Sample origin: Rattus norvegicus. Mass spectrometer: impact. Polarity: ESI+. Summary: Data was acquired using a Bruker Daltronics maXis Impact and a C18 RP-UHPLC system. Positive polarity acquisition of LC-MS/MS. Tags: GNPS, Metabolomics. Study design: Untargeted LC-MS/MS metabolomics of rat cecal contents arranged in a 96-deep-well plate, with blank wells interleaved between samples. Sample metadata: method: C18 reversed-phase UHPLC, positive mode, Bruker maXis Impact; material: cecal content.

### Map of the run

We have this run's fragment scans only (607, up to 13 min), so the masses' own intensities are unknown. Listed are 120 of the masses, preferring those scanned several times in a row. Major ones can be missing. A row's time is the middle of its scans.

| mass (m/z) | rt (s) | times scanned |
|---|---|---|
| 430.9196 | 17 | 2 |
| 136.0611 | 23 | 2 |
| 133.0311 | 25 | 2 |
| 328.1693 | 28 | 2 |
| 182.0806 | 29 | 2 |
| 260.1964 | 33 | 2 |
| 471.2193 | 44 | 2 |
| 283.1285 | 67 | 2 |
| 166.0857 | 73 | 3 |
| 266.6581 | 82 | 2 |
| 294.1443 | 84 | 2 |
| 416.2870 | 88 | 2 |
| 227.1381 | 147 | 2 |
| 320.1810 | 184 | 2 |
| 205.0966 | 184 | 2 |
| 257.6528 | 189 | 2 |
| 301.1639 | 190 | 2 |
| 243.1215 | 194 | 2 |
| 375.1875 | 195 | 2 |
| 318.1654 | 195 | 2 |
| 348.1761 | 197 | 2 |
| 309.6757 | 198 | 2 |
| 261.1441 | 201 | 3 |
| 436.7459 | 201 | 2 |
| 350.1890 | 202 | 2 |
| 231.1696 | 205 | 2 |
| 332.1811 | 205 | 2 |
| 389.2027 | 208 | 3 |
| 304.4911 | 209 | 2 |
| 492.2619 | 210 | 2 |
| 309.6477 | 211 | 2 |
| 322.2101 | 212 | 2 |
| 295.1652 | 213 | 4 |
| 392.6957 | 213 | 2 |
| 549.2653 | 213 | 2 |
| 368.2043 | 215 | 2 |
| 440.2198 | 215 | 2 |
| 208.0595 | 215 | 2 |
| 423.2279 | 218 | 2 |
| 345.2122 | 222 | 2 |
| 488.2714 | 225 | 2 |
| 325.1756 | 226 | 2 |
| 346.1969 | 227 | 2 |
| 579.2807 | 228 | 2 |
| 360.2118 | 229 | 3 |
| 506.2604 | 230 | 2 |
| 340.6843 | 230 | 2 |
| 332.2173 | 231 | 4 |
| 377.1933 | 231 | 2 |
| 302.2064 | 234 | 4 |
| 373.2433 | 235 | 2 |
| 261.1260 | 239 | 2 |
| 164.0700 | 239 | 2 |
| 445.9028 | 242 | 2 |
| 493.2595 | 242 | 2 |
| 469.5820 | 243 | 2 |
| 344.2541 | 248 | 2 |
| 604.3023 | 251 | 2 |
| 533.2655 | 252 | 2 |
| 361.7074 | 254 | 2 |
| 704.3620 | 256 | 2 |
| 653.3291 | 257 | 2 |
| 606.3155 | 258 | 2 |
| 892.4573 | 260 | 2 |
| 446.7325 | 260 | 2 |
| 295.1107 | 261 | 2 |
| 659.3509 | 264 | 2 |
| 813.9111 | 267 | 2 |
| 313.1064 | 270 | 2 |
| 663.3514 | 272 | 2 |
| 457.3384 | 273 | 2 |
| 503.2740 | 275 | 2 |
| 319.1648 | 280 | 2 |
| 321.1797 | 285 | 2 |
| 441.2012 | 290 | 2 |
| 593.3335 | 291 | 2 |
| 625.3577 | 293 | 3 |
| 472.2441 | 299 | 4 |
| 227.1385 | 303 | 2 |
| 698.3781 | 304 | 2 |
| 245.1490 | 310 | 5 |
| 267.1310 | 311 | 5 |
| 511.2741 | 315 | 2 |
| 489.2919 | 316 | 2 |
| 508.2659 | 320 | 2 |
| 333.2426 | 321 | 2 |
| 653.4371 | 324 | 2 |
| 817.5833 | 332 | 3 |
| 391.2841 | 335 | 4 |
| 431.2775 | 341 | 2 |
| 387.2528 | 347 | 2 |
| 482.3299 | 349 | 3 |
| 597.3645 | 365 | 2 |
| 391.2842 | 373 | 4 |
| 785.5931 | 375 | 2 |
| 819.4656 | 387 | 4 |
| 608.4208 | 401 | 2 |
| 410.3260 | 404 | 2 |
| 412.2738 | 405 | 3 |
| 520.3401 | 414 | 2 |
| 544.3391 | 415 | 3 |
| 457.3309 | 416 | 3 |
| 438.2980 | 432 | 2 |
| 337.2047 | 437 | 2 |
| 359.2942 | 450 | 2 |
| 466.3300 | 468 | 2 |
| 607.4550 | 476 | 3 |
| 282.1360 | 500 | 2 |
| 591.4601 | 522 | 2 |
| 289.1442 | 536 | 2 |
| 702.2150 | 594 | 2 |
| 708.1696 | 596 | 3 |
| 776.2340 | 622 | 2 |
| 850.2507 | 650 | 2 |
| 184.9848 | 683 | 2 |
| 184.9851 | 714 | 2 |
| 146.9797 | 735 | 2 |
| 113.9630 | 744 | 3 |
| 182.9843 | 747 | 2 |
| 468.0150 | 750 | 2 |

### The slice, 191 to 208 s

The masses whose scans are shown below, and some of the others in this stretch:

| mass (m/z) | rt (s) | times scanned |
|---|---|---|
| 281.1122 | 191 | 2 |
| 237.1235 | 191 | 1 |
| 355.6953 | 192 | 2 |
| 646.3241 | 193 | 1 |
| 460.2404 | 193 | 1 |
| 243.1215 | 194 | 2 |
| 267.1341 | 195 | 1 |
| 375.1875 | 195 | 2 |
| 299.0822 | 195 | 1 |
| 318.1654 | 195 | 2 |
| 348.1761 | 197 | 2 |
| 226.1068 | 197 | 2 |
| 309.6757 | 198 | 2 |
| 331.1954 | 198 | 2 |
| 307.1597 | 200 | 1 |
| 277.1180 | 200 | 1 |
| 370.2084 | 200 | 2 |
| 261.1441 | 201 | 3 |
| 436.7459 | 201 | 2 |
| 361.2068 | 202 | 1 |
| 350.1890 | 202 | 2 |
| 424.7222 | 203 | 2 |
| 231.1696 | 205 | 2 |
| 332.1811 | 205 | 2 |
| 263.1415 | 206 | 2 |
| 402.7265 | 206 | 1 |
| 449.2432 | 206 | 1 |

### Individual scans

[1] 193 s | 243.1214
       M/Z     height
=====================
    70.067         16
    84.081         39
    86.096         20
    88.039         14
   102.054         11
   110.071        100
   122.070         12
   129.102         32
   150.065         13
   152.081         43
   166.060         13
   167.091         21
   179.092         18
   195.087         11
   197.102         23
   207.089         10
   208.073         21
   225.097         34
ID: Fragments with one fitting formula: 122.070 C6H8N3+, 86.096 C5H12N+, 84.081 C5H10N+.

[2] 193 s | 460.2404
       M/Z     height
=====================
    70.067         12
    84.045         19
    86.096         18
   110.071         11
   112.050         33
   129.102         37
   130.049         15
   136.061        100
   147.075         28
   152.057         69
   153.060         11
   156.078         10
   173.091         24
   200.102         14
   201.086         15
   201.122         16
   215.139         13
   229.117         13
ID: Fragments with one fitting formula: 173.091 C7H13N2O3+, 147.075 C5H11N2O3+, 130.049 C5H8NO3+, 112.050 C4H6N3O+, 110.071 C5H8N3+, 86.096 C5H12N+, 84.045 C4H6NO+.

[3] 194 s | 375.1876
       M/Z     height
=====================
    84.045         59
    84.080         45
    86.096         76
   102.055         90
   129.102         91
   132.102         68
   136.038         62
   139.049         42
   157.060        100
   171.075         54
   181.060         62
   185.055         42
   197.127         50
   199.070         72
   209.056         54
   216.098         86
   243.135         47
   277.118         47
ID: Likely formula C15H26N4O7 ([M+H]+, ion C15H27N4O7+). (p = 0.97).
Structure candidates for C15H26N4O7 [M+H]+, most likely first:
Asn-Glu-Leu, CC(C)CC(NC(=O)C(CCC(=O)O)NC(=O)C(N)CC(N)=O)C(=O)O: 0.13
Asn-Glu-Ile, CCC(C)C(NC(=O)C(CCC(=O)O)NC(=O)C(N)CC(N)=O)C(=O)O: 0.09
other: 0.78
Peak formulas, by exact mass:
84.045 = C4H6NO+
84.080 = C5H10N+
86.096 = C5H12N+
102.055 = C4H8NO2+
132.102 = C6H14NO2+
136.038 = C7H6NO2+
139.049 = C6H7N2O2+
157.060 = C6H9N2O3+
171.075 = C7H11N2O3+
181.060 = C8H9N2O3+ (C7H18N2O4 lost)
185.055 = C7H9N2O4+ (C8H18N2O3 lost)
197.127 = C10H17N2O2+ (C5H10N2O5 lost)
199.070 = C8H11N2O4+ (C7H16N2O3 lost)
216.098 = C8H14N3O4+ (C7H13NO3 lost)
243.135 = C14H17N3O+•
277.118 = C14H17N2O4+

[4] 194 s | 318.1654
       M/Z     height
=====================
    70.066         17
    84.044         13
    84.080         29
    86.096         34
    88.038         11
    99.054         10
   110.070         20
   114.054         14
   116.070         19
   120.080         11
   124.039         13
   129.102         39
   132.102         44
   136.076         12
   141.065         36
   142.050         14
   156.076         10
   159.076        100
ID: Likely formula C13H23N3O6 ([M+H]+, ion C13H24N3O6+). (p = 1.00).
Structure candidates for C13H23N3O6 [M+H]+, most likely first:
Asp-Ala-Ile, CCC(C)C(NC(=O)C(C)NC(=O)C(N)CC(=O)O)C(=O)O: 0.13
Asp-Ala-Leu, CC(C)CC(NC(=O)C(C)NC(=O)C(N)CC(=O)O)C(=O)O: 0.03
other: 0.84
Peak formulas, by exact mass:
84.044 = C4H6NO+
84.080 = C5H10N+
86.096 = C5H12N+
88.038 = C3H6NO2+
99.054 = C4H7N2O+
114.054 = C5H8NO2+
116.070 = C5H10NO2+
124.039 = C6H6NO2+ (C7H18N2O4 lost)
132.102 = C6H14NO2+ (C7H10N2O4 lost)
136.076 = C8H10NO+ (C5H14N2O5 lost)
141.065 = C6H9N2O2+ (C7H15NO4 lost)
142.050 = C6H8NO3+ (C7H16N2O3 lost)
156.076 = C6H10N3O2+ (C7H14O4 lost)
159.076 = C6H11N2O3+ (C7H13NO3 lost)

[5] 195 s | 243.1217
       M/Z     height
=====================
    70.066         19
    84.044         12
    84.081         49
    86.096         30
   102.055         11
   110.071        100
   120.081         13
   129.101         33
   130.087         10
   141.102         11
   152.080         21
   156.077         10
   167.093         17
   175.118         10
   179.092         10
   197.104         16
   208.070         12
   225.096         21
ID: Fragments with one fitting formula: 141.102 C7H13N2O+, 86.096 C5H12N+, 84.081 C5H10N+, 84.044 C4H6NO+.

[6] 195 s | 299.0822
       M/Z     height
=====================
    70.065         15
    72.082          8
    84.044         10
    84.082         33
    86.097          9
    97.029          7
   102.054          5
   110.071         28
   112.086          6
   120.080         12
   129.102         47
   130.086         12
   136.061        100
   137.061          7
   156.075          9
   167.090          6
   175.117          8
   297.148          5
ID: Fragments with one fitting formula: 130.086 C6H12NO2+, 112.086 C5H10N3+, 84.044 C4H6NO+, 70.065 C4H8N+.

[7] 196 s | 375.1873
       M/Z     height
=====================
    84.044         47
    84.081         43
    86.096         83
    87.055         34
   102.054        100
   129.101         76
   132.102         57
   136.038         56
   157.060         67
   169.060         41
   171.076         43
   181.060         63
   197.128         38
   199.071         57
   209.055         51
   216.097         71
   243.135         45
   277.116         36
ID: Likely formula C15H26N4O7 ([M+H]+, ion C15H27N4O7+). (p = 0.94).
Structure candidates for C15H26N4O7 [M+H]+, most likely first:
Asn-Glu-Ile, CCC(C)C(NC(=O)C(CCC(=O)O)NC(=O)C(N)CC(N)=O)C(=O)O: 0.09
Asn-Glu-Leu, CC(C)CC(NC(=O)C(CCC(=O)O)NC(=O)C(N)CC(N)=O)C(=O)O: 0.06
other: 0.85
Peak formulas, by exact mass:
84.044 = C4H6NO+
84.081 = C5H10N+
86.096 = C5H12N+
87.055 = C3H7N2O+
102.054 = C4H8NO2+
132.102 = C6H14NO2+
136.038 = C7H6NO2+
157.060 = C6H9N2O3+
169.060 = C7H9N2O3+
171.076 = C7H11N2O3+
181.060 = C8H9N2O3+ (C7H18N2O4 lost)
197.128 = C10H17N2O2+ (C5H10N2O5 lost)
199.071 = C8H11N2O4+ (C7H16N2O3 lost)
216.097 = C8H14N3O4+ (C7H13NO3 lost)
243.135 = C14H17N3O+•
277.116 = C14H17N2O4+

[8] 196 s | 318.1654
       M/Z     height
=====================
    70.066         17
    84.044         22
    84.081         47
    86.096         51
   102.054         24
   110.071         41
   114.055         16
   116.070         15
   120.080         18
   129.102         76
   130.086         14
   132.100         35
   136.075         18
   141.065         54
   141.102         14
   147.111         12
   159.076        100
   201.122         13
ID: Likely formula C13H23N3O6 ([M+H]+, ion C13H24N3O6+). (p = 0.99).
Structure candidates for C13H23N3O6 [M+H]+, most likely first:
Asp-Ala-Ile, CCC(C)C(NC(=O)C(C)NC(=O)C(N)CC(=O)O)C(=O)O: 0.13
Asp-Ala-Leu, CC(C)CC(NC(=O)C(C)NC(=O)C(N)CC(=O)O)C(=O)O: 0.03
other: 0.84
Peak formulas, by exact mass:
70.066 = C4H8N+
84.044 = C4H6NO+
84.081 = C5H10N+
86.096 = C5H12N+
102.054 = C4H8NO2+
110.071 = C5H8N3+
114.055 = C5H8NO2+
116.070 = C5H10NO2+
130.086 = C6H12NO2+ (C7H12N2O4 lost)
132.100 = C6H14NO2+ (C7H10N2O4 lost)
136.075 = C8H10NO+ (C5H14N2O5 lost)
141.065 = C6H9N2O2+ (C7H15NO4 lost)
141.102 = C7H13N2O+ (C6H11NO5 lost)
147.111 = C6H15N2O2+ (C7H9NO4 lost)
159.076 = C6H11N2O3+ (C7H13NO3 lost)
201.122 = C9H17N2O3+ (C4H7NO3 lost)

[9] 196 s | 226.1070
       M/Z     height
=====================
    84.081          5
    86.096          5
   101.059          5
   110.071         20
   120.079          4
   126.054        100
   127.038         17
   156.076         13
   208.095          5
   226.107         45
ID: Likely formula C11H15NO4 ([M+H]+, ion C11H16NO4+). (p = 0.92).
Structure candidates for C11H15NO4 [M+H]+, most likely first:
5-(3-hydroxy-2-methyl-4-oxo-1-pyridinyl)pentanoic acid, Cc1c(O)c(=O)ccn1CCCCC(=O)O: 0.22
other: 0.78
Peak formulas, by exact mass:
84.081 = C5H10N+ (C6H6O4 lost)
86.096 = C5H12N+ (C6H4O4 lost)
101.059 = C5H9O2+ (C6H7NO2 lost)
126.054 = C6H8NO2+ (C5H8O2 lost)
127.038 = C6H7O3+ (C5H9NO lost)
208.095 = C11H14NO3+ (H2O lost)
226.107 = C11H16NO4+ (precursor)

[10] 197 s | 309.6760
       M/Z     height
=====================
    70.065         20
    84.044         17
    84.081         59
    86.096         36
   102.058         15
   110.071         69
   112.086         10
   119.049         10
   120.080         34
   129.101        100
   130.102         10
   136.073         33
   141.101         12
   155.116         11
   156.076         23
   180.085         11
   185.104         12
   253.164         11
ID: Fragments with one fitting formula: 86.096 C5H12N+, 84.081 C5H10N+, 84.044 C4H6NO+, 70.065 C4H8N+.

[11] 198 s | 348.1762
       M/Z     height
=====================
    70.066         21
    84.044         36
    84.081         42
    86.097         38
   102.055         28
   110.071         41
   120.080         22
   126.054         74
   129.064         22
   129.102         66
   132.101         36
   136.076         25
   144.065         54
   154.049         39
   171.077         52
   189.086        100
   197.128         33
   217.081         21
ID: Likely formula C14H25N3O7 ([M+H]+, ion C14H26N3O7+). (p = 0.97).
Structure candidates for C14H25N3O7 [M+H]+, most likely first:
Ser-Glu-Leu, CC(C)CC(NC(=O)C(CCC(=O)O)NC(=O)C(N)CO)C(=O)O: 0.12
Ser-Glu-Ile, CCC(C)C(NC(=O)C(CCC(=O)O)NC(=O)C(N)CO)C(=O)O: 0.10
other: 0.78
Peak formulas, by exact mass:
70.066 = C4H8N+
84.044 = C4H6NO+
84.081 = C5H10N+
102.055 = C4H8NO2+
110.071 = C5H8N3+
126.054 = C6H8NO2+
129.064 = C5H9N2O2+
132.101 = C6H14NO2+
136.076 = C8H10NO+
144.065 = C6H10NO3+
154.049 = C7H8NO3+ (C7H18N2O4 lost)
171.077 = C7H11N2O3+ (C7H15NO4 lost)
189.086 = C7H13N2O4+ (C7H13NO3 lost)
197.128 = C10H17N2O2+ (C4H9NO5 lost)
217.081 = C8H13N2O5+ (C6H13NO2 lost)

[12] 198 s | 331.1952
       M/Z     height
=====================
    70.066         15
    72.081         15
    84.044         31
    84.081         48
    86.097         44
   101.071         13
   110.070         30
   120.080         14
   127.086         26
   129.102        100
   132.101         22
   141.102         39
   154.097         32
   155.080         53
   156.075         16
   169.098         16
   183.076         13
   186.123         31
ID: Fragments with one fitting formula: 156.075 C6H10N3O2+, 154.097 C7H12N3O+, 132.101 C6H14NO2+, 110.070 C5H8N3+, 101.071 C4H9N2O+, 86.097 C5H12N+, 84.081 C5H10N+, 84.044 C4H6NO+.

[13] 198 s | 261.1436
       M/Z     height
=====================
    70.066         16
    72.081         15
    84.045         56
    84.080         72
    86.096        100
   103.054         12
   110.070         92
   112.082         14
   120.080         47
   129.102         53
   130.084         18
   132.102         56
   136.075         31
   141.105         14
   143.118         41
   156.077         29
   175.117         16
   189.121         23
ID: [M+H]+ of C11H20N2O5; probably gamma-Glutamylleucine, CC(C)CC(NC(=O)CCC(N)C(=O)O)C(=O)O or a near isomer. (p = 0.74). Class: Carboxylic acids and derivatives.
Structure candidates for C11H20N2O5 [M+H]+, most likely first:
gamma-Glutamylleucine, CC(C)CC(NC(=O)CCC(N)C(=O)O)C(=O)O: 0.42
gamma-Glu-Ile, CCC(C)C(NC(=O)CCC(N)C(=O)O)C(=O)O: 0.11
other: 0.47
Peak formulas, by exact mass:
72.081 = C4H10N+ (C7H11NO5 lost)
84.045 = C4H6NO+ (C7H15NO4 lost)
84.080 = C5H10N+ (C6H11NO5 lost)
86.096 = C5H12N+ (C6H9NO5 lost)
103.054 = C8H7+
132.102 = C6H14NO2+ (C5H7NO3 lost)
136.075 = C8H10NO+

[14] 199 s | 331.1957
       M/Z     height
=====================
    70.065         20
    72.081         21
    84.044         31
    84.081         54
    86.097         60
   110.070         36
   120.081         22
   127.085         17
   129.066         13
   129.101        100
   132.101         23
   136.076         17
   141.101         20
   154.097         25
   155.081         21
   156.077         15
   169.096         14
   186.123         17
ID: Fragments with one fitting formula: 155.081 C7H11N2O2+, 154.097 C7H12N3O+, 136.076 C8H10NO+, 132.101 C6H14NO2+, 129.066 C5H9N2O2+, 110.070 C5H8N3+, 86.097 C5H12N+, 84.044 C4H6NO+, 72.081 C4H10N+, 70.065 C4H8N+.

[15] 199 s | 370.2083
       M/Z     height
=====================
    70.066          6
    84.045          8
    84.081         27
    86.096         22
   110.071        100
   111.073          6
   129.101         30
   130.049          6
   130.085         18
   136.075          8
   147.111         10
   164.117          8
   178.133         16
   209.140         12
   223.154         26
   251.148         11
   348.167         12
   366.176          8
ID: [M+H]+ of C16H27N5O5; a weak lead is CC(C)CC(NC(=O)C(NC(=O)C(N)Cc1cnc[nH]1)C(C)O)C(=O)O or something close to it. (p = 0.50).
Peak formulas, by exact mass:
84.045 = C4H6NO+
84.081 = C5H10N+
86.096 = C5H12N+
110.071 = C5H8N3+
130.049 = C5H8NO3+
130.085 = C6H12NO2+
136.075 = C8H10NO+
147.111 = C6H15N2O2+
164.117 = C9H14N3+
178.133 = C10H16N3+ (C6H12N2O5 lost)

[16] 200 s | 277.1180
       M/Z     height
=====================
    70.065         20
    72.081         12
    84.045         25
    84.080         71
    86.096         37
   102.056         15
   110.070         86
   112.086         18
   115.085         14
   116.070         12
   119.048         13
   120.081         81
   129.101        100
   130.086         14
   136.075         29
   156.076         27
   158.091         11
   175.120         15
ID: The ion is C14H17N2O4+. (p = 0.99). Class: Carboxylic acids and derivatives.
Structure candidates for C14H16N2O4 [M+H]+, most likely first:
3-(5-benzyl-3,6-dioxopiperazin-2-yl)propanoic acid, O=C(O)CCC1NC(=O)C(Cc2ccccc2)NC1=O: 0.14
other: 0.86
Peak formulas, by exact mass:
70.065 = C4H8N+
72.081 = C4H10N+
84.045 = C4H6NO+ (C10H11NO3 lost)
84.080 = C5H10N+ (C9H7NO4 lost)
86.096 = C5H12N+ (C9H5NO4 lost)
115.085 = C5H11N2O+ (C9H6O3 lost)
116.070 = C5H10NO2+ (C9H7NO2 lost)
119.048 = C8H7O+ (C6H10N2O3 lost)
130.086 = C6H12NO2+ (C8H5NO2 lost)
136.075 = C8H10NO+ (C6H7NO3 lost)

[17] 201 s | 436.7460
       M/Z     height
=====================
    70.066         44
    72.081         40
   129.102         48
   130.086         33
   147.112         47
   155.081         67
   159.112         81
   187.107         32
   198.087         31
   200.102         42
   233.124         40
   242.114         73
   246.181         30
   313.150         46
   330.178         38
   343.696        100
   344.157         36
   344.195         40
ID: Fragments with one fitting formula: 159.112 C7H15N2O2+, 147.112 C6H15N2O2+, 72.081 C4H10N+, 70.066 C4H8N+.

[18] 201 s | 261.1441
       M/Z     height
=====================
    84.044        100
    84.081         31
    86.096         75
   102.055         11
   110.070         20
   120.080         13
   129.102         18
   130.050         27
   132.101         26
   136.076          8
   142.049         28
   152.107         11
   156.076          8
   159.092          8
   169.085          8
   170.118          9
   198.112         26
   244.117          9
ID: Level 3: C11H20N2O5 | [M+H]+ | gamma-Glutamylleucine or isomer | CC(C)CC(NC(=O)CCC(N)C(=O)O)C(=O)O. (Carboxylic acids and derivatives).
Peak formulas, by exact mass:
84.044 = C4H6NO+ (C7H15NO4 lost)
86.096 = C5H12N+ (C6H9NO5 lost)
130.050 = C5H8NO3+ (C6H13NO2 lost)
132.101 = C6H14NO2+ (C5H7NO3 lost)
142.049 = C6H8NO3+ (C5H13NO2 lost)
152.107 = C9H14NO+ (C2H7NO4 lost)
198.112 = C10H16NO3+ (CH5NO2 lost)

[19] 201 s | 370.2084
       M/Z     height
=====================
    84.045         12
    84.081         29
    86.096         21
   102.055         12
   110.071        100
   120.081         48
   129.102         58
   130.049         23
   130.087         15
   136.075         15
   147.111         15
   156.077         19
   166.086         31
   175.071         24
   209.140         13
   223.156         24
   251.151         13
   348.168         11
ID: Likely formula C16H27N5O5 ([M+H]+, ion C16H28N5O5+). (p = 0.86).
Peak formulas, by exact mass:
84.045 = C4H6NO+
84.081 = C5H10N+
86.096 = C5H12N+
102.055 = C4H8NO2+
110.071 = C5H8N3+
130.049 = C5H8NO3+
130.087 = C6H12NO2+
136.075 = C8H10NO+
147.111 = C6H15N2O2+
156.077 = C6H10N3O2+
166.086 = C9H12NO2+
175.071 = C6H11N2O4+ (C10H17N3O lost)
251.151 = C14H21NO3+•

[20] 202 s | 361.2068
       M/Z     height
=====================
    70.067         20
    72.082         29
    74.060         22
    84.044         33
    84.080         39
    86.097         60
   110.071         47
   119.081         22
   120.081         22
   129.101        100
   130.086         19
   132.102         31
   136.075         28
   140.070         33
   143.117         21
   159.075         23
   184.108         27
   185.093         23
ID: Likely formula C15H28N4O6 ([M+H]+, ion C15H29N4O6+). (p = 0.91).
Peak formulas, by exact mass:
74.060 = C3H8NO+
84.044 = C4H6NO+
84.080 = C5H10N+
110.071 = C5H8N3+
119.081 = C4H11N2O2+
130.086 = C6H12NO2+
132.102 = C6H14NO2+
136.075 = C8H10NO+
140.070 = C7H10NO2+
143.117 = C7H15N2O+
159.075 = C6H11N2O3+
184.108 = C8H14N3O2+ (C7H15NO4 lost)

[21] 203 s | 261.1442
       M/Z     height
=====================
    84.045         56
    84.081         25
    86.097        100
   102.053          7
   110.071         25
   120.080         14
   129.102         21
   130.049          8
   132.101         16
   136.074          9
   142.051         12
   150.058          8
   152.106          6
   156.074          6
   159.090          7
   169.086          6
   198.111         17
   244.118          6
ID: [M+H]+ of C11H20N2O5; probably gamma-Glutamylleucine, CC(C)CC(NC(=O)CCC(N)C(=O)O)C(=O)O or a near isomer. (p = 0.77). Class: Carboxylic acids and derivatives.
Structure candidates for C11H20N2O5 [M+H]+, most likely first:
gamma-Glutamylleucine, CC(C)CC(NC(=O)CCC(N)C(=O)O)C(=O)O: 0.43
gamma-Glu-Ile, CCC(C)C(NC(=O)CCC(N)C(=O)O)C(=O)O: 0.11
other: 0.46
Peak formulas, by exact mass:
84.045 = C4H6NO+ (C7H15NO4 lost)
84.081 = C5H10N+ (C6H11NO5 lost)
86.097 = C5H12N+ (C6H9NO5 lost)
130.049 = C5H8NO3+ (C6H13NO2 lost)
132.101 = C6H14NO2+ (C5H7NO3 lost)
136.074 = C8H10NO+
152.106 = C9H14NO+ (C2H7NO4 lost)
198.111 = C10H16NO3+ (CH5NO2 lost)
244.118 = C11H18NO5+ (NH3 lost)

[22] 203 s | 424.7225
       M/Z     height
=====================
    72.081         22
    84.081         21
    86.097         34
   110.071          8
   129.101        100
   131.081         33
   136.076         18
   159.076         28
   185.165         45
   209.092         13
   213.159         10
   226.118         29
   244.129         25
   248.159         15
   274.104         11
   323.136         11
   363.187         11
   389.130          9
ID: Fragments with one fitting formula: 136.076 C8H10NO+, 131.081 C5H11N2O2+, 110.071 C5H8N3+, 86.097 C5H12N+, 84.081 C5H10N+.

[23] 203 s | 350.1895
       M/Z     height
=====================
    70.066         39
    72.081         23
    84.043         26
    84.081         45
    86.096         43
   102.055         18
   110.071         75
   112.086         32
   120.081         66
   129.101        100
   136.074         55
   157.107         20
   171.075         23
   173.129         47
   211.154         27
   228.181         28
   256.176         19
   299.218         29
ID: Ion formula probably C14H28N3O7+. Another ion of the same compound would help confirm this. (p = 0.61).
Peak formulas, by exact mass:
70.066 = C4H8N+
72.081 = C4H10N+
84.043 = C4H6NO+
84.081 = C5H10N+
86.096 = C5H12N+
102.055 = C4H8NO2+
110.071 = C5H8N3+
112.086 = C5H10N3+
136.074 = C8H10NO+
171.075 = C7H11N2O3+ (C7H17NO4 lost)

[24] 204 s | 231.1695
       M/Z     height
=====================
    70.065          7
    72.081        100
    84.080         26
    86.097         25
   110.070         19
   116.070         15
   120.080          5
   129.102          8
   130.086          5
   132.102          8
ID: Likely formula C11H22N2O3 ([M+H]+, ion C11H23N2O3+). (p = 0.93). Class: Carboxylic acids and derivatives.
Peak formulas, by exact mass:
70.065 = C4H8N+ (C7H15NO3 lost)
72.081 = C4H10N+ (C7H13NO3 lost)
84.080 = C5H10N+ (C6H13NO3 lost)
86.097 = C5H12N+ (C6H11NO3 lost)
116.070 = C5H10NO2+ (C6H13NO lost)
130.086 = C6H12NO2+ (C5H11NO lost)

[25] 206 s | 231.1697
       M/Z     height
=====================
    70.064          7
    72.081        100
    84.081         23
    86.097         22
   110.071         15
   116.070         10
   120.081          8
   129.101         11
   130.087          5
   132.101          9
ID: Likely formula C11H22N2O3 ([M+H]+, ion C11H23N2O3+). (p = 0.93). Class: Carboxylic acids and derivatives.
Peak formulas, by exact mass:
70.064 = C4H8N+ (C7H15NO3 lost)
72.081 = C4H10N+ (C7H13NO3 lost)
84.081 = C5H10N+ (C6H13NO3 lost)
86.097 = C5H12N+ (C6H11NO3 lost)
116.070 = C5H10NO2+ (C6H13NO lost)
130.087 = C6H12NO2+ (C5H11NO lost)
132.101 = C6H14NO2+ (C5H9NO lost)

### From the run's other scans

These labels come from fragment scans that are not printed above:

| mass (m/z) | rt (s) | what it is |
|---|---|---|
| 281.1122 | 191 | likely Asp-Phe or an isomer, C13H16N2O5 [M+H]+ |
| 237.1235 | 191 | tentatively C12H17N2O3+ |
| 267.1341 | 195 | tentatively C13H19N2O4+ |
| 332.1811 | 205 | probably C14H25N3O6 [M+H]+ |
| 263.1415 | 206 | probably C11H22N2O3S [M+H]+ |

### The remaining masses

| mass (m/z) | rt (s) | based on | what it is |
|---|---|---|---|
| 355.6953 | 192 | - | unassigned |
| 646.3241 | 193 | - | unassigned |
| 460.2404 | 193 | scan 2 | unassigned |
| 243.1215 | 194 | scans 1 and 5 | unassigned |
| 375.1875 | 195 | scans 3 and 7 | probably C15H26N4O7 [M+H]+ |
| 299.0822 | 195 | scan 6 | unassigned |
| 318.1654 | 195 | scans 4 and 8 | probably C13H23N3O6 [M+H]+ |
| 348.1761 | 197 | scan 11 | probably C14H25N3O7 [M+H]+ |
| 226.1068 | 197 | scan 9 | probably C11H15NO4 [M+H]+ |
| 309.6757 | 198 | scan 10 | unassigned |
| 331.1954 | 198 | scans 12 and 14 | unassigned |
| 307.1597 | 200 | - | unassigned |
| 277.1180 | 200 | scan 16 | C14H17N2O4+ |
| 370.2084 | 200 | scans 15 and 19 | tentatively CC(C)CC(NC(=O)C(NC(=O)C(N)Cc1cnc[nH]1)C(C)O)C(=O)O or an isomer, C16H27N5O5 [M+H]+ |
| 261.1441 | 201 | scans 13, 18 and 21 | likely gamma-Glutamylleucine or an isomer, C11H20N2O5 [M+H]+ |
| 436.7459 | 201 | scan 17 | unassigned |
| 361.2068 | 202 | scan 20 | probably C15H28N4O6 [M+H]+ |
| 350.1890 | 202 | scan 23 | tentatively C14H28N3O7+ |
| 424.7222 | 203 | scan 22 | unassigned |
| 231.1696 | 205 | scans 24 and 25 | probably C11H22N2O3 [M+H]+ |
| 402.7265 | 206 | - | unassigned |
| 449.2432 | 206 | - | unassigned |